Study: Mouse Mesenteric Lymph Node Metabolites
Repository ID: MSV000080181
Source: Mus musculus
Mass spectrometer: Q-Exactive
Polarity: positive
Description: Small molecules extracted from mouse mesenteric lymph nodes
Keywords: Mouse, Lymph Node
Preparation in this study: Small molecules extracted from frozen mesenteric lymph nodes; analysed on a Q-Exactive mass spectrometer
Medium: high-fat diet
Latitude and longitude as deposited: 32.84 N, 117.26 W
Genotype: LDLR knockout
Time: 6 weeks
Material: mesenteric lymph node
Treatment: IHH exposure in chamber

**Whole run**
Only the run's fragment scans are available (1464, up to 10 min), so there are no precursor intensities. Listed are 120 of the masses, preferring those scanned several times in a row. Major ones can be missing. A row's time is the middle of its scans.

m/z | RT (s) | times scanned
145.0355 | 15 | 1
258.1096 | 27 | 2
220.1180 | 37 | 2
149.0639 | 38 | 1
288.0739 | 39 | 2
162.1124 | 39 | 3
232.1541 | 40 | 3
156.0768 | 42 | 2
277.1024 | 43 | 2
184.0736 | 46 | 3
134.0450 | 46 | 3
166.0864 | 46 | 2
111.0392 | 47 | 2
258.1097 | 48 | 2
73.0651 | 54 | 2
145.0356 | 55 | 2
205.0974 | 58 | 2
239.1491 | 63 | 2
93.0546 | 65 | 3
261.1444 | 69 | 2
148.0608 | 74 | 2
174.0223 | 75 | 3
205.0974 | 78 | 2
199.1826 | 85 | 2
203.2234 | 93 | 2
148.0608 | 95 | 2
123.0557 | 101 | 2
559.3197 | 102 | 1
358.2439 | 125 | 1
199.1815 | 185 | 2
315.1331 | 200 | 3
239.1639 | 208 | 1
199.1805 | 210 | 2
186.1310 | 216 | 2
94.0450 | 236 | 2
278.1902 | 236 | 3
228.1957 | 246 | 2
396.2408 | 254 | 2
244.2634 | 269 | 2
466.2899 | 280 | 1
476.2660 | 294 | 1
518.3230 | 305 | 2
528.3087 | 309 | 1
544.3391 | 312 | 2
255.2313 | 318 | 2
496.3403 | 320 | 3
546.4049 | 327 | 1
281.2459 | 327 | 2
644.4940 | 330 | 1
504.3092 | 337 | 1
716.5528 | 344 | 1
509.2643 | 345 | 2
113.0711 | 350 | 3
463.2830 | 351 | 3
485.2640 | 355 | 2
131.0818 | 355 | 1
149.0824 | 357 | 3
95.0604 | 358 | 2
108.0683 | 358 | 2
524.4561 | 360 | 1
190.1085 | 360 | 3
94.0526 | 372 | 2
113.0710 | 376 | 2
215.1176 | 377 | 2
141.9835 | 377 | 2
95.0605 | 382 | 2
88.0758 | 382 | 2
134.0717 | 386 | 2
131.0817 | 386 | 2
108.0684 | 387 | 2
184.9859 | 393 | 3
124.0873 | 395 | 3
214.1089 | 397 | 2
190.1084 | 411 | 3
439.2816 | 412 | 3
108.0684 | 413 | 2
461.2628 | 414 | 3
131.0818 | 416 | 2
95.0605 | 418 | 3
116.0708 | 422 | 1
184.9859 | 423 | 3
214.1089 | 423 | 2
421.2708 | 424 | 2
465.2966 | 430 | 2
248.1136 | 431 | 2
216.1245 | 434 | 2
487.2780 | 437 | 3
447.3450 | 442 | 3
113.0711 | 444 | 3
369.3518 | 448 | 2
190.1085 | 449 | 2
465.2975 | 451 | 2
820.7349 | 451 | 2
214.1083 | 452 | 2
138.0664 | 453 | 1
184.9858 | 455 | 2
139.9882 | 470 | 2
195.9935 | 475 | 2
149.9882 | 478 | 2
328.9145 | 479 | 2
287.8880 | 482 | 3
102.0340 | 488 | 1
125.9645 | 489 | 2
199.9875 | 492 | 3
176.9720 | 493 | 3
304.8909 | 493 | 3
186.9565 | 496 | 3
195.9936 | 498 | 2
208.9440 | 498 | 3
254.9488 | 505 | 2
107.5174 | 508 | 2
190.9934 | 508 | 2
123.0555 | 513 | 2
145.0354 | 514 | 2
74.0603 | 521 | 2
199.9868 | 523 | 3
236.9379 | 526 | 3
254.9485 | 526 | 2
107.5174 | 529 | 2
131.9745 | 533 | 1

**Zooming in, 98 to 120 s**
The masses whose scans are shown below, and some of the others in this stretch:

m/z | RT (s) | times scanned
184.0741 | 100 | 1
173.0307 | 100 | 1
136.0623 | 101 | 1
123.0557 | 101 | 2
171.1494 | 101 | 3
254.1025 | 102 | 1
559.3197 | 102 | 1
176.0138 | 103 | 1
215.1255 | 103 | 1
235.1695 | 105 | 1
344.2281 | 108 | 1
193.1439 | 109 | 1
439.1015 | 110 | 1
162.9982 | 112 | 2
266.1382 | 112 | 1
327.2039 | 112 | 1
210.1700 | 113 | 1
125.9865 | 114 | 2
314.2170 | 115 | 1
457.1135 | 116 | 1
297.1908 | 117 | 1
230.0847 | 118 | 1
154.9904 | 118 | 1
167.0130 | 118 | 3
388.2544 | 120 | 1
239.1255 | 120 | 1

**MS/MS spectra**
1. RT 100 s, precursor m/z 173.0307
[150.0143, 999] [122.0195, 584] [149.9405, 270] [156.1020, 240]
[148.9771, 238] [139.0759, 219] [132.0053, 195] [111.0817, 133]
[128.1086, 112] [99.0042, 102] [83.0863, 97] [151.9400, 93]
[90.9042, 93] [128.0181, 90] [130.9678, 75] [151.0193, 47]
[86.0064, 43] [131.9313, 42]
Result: Unassigned.

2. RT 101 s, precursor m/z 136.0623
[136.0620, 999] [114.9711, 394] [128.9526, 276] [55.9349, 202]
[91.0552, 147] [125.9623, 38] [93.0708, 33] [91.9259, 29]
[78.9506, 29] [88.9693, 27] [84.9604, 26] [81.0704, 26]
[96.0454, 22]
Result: Ion formula probably C5H6N5+. May be an in-source fragment.

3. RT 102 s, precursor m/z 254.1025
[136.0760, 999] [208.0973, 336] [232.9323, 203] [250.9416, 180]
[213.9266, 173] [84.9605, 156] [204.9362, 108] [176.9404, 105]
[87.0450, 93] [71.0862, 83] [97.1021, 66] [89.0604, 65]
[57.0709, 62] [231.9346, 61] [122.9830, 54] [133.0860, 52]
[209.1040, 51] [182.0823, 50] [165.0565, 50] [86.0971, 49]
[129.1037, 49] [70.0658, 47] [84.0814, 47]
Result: Tentatively N-Lactoyl-tyrosine (N-Lac-Tyr), CC(O)C(=O)NC(Cc1ccc(O)cc1)C(=O)O or a related isomer (C12H15NO5, [M+H]+).
Possible structures for C12H15NO5 [M+H]+ (probability):
- N-Lactoyl-tyrosine (N-Lac-Tyr), CC(O)C(=O)NC(Cc1ccc(O)cc1)C(=O)O: 31%
- COCC(=O)NC(Cc1ccc(O)cc1)C(=O)O: 4%
- not listed: 65%
Fragment ions:
- 57.0709: C4H9+
- 70.0658: C4H8N+
- 71.0862: C5H11+
- 84.0814: C5H10N+
- 86.0971: C5H12N+
- 87.0450: C4H7O2+
- 89.0604: C4H9O2+
- 97.1021: C7H13+
- 133.0860: C6H13O3+
- 136.0760: C8H10NO+
- 182.0823: C9H12NO3+
- 208.0973: C11H14NO3+

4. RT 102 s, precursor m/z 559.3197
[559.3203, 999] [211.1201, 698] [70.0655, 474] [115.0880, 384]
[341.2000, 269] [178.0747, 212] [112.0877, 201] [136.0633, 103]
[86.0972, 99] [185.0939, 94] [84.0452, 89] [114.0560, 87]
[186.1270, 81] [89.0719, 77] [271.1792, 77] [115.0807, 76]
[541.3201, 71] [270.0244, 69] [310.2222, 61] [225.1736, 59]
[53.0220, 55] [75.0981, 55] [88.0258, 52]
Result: Small ions: 114.0560 C5H8NO2+, 89.0719 C3H9N2O+, 86.0972 C5H12N+, 84.0452 C4H6NO+, 70.0655 C4H8N+. Commonly read as 70.0655 (proline immonium), though other structures fit.

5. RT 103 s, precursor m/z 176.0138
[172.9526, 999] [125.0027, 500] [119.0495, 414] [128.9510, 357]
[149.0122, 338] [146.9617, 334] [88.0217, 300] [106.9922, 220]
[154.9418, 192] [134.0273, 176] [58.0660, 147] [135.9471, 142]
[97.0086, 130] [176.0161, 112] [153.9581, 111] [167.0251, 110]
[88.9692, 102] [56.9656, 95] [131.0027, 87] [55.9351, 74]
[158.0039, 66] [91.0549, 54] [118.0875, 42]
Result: Not annotated.

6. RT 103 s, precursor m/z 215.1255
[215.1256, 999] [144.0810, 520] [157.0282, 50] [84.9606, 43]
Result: Ion formula C9H20NaO4+; adduct and structure open. Another ion of the same compound would help confirm this.

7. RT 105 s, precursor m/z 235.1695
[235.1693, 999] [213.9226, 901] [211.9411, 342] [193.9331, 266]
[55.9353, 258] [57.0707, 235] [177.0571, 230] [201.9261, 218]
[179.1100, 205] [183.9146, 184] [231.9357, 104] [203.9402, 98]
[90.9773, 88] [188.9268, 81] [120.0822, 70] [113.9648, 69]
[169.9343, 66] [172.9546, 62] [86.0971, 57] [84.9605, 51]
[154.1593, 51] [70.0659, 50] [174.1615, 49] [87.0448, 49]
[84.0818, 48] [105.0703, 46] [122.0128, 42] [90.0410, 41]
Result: Ion formula probably C15H23O2+. The call may need more than this one scan. Much of the strong signal is not assigned to this ion.

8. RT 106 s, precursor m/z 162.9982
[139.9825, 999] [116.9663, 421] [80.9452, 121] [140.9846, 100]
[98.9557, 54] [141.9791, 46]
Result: Likely inorganic or metal-containing ion.

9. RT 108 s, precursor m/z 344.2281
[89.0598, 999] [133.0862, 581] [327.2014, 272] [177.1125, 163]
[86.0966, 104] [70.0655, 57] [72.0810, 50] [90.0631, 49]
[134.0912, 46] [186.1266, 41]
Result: heptaethylene glycol, OCCOCCOCCOCCOCCOCCOCCO; C14H30O8, [M+NH4]+. No standard was run.
Possible structures for C14H30O8 [M+NH4]+ (probability):
- heptaethylene glycol, OCCOCCOCCOCCOCCOCCOCCO: 95%
- not listed: 5%
Fragment ions:
- 89.0598: C4H9O2+
- 133.0862: C6H13O3+
- 177.1125: C8H17O4+
- 186.1266: C13H16N+
- 327.2014: C14H31O8+

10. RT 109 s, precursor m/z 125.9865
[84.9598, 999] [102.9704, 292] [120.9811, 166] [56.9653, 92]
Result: Reads as calcium adduct ion (CaC3H4NO2+).

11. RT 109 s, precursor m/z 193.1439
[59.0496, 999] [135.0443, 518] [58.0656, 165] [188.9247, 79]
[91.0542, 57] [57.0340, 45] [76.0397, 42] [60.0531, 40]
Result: C9H21O4+; most likely C9H20O4 as [M+H]+. No structure assigned.
Possible structures for C9H20O4 [M+H]+ (probability):
- 2-[2-(2-hydroxypropoxy)propoxy]propan-1-ol, CC(O)COC(C)COC(C)CO: 11%
- 2-[2-(3-hydroxypropoxy)propoxy]propan-1-ol, CC(CO)OCC(C)OCCCO: 4%
- not listed: 85%
Fragment ions:
- 57.0340: C3H5O+
- 59.0496: C3H7O+
- 91.0542: C7H7+

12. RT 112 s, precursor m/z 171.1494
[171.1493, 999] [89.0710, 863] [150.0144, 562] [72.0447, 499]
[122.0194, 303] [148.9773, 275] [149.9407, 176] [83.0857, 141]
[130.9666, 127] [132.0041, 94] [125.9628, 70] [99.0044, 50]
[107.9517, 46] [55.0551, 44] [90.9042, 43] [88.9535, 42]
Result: Ion formula C9H19N2O+; adduct and structure open. A better scan would help confirm this.

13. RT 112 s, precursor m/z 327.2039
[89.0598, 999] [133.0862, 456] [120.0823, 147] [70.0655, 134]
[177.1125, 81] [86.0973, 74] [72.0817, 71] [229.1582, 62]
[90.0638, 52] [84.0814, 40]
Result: Appears at about the same time as scan 9, and the two masses fit one molecule, C14H30O8, as [M+NH4]+ there and [M+H]+ here. Without that clue: Small ions: 89.0598 C4H9O2+, 86.0973 C5H12N+, 72.0817 C4H10N+, 70.0655 C4H8N+. Commonly read as 89.0598 (polyethylene glycol unit), though other structures fit.

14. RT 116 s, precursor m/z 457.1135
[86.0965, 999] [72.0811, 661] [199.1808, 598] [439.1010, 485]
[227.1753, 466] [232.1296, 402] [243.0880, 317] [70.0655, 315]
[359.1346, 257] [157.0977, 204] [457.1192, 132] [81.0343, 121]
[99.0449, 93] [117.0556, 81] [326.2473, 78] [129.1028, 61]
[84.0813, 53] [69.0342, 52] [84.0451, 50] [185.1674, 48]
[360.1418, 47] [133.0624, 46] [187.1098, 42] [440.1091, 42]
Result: Tentatively flavin mononucleotide, Cc1cc2nc3c(O)nc(=O)nc-3n(CC(O)C(O)C(O)COP(=O)(O)O)c2cc1C (C17H21N4O9P, [M+H]+).
Possible structures for C17H21N4O9P [M+H]+ (probability):
- flavin mononucleotide, Cc1cc2nc3c(O)nc(=O)nc-3n(CC(O)C(O)C(O)COP(=O)(O)O)c2cc1C: 51%
- Cc1cc2nc3c(=O)[nH]c(=O)nc-3n(CC(O)C(OP(=O)(O)O)C(O)CO)c2cc1C: 8%
- Cc1cc2nc3c(=O)[nH]c(=O)nc-3n(CC(O)C(O)C(CO)OP(=O)(O)O)c2cc1C: 6%
- Cc1ccc2c(nc3c(=O)[nH]c(=O)nc-3n2CC(O)C(O)C(O)COP(=O)(O)O)c1C: 5%
- not listed: 30%
Fragment ions:
- 69.0342: C4H5O+
- 70.0655: C4H8N+
- 72.0811: C4H10N+
- 81.0343: C5H5O+
- 84.0451: C4H6NO+
- 84.0813: C5H10N+
- 86.0965: C5H12N+
- 99.0449: C5H7O2+
- 117.0556: C5H9O3+
- 129.1028: C6H13N2O+
- 157.0977: C7H13N2O2+
- 232.1296: C9H18N3O4+
- 359.1346: C17H19N4O5+
- 439.1010: C17H20N4O8P+

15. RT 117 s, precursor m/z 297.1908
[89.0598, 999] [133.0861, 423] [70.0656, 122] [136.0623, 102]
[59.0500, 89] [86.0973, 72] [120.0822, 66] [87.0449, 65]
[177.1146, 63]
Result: Small ions: 89.0598 C4H9O2+, 87.0449 C4H7O2+, 86.0973 C5H12N+, 70.0656 C4H8N+, 59.0500 C3H7O+. Commonly read as 89.0598 (polyethylene glycol unit), though other structures fit.

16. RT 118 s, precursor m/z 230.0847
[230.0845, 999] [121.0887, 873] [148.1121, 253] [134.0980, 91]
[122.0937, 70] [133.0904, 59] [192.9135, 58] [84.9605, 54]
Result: Ion formula probably C10H16NO3S+. The call may need more than this one scan.
Possible structures for C10H15NO3S [M+H]+ (probability):
- Cc1cccc(C)c1NCCS(=O)(=O)O (in silico): 6%
- Cc1ccc(N(C)CCS(=O)(=O)O)cc1 (in silico): 4%
- not listed: 90%
Fragment ions:
- 121.0887: C8H11N+•
- 148.1121: C10H14N+
- 230.0845: C10H16NO3S+ precursor

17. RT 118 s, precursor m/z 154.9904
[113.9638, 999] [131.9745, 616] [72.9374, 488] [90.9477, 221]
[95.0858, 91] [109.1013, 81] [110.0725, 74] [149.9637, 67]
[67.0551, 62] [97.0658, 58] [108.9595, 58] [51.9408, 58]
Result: Likely inorganic or metal-containing ion.

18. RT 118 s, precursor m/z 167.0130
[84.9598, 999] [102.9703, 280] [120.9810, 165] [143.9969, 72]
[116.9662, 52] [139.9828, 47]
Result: Likely inorganic or metal-containing ion.

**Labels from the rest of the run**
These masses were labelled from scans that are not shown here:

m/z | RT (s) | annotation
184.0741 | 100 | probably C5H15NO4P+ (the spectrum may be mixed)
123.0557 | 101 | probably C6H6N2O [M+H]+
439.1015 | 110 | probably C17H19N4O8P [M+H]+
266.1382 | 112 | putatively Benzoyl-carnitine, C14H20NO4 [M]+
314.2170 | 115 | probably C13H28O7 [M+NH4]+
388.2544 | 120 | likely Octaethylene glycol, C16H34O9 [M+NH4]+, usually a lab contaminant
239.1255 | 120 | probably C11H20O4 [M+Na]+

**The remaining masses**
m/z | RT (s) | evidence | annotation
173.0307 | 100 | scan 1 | unlabelled
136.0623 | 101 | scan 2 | tentatively C5H6N5+
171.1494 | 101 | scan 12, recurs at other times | probably C9H19N2O+ (perhaps background, or a peak's tail)
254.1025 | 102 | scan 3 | tentatively N-Lactoyl-tyrosine (N-Lac-Tyr) or an isomer, C12H15NO5 [M+H]+
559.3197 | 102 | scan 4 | unlabelled
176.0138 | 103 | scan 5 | unlabelled
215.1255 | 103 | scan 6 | probably C9H20NaO4+
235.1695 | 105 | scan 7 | tentatively C15H23O2+ (the spectrum may be mixed)
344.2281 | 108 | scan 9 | heptaethylene glycol, C14H30O8 [M+NH4]+, usually a lab contaminant
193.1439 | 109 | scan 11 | probably C9H20O4 [M+H]+
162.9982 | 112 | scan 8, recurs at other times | probably an inorganic or metal-containing ion (perhaps background, or a peak's tail)
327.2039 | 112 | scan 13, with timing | probably [M+H]+ of the molecule that gives 344.2281 (heptaethylene glycol), usually a lab contaminant
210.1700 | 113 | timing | probably [M+NH4]+ of the molecule that gives 193.1439 (C9H20O4)
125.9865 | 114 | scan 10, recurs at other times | probably a calcium adduct ion (perhaps background, or a peak's tail)
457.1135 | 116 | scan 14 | tentatively flavin mononucleotide, C17H21N4O9P [M+H]+
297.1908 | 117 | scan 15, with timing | probably [M+H]+ of the molecule that gives 314.2170 (C13H28O7)
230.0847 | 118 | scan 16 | tentatively C10H16NO3S+
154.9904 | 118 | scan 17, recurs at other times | probably an inorganic or metal-containing ion (perhaps background, or a peak's tail)
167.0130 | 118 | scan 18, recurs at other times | probably an inorganic or metal-containing ion (perhaps background, or a peak's tail)

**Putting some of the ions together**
- At 108 s, 2 masses probably come from one molecule, heptaethylene glycol (C14H30O8), usually a lab contaminant: 344.2281 [M+NH4]+ and 327.2039 [M+H]+.
- At 109 s, 2 masses probably come from one molecule, C9H20O4: 193.1439 [M+H]+ and 210.1700 [M+NH4]+.
- At 115 s, 2 masses probably come from one molecule, C13H28O7: 314.2170 [M+NH4]+ and 297.1908 [M+H]+.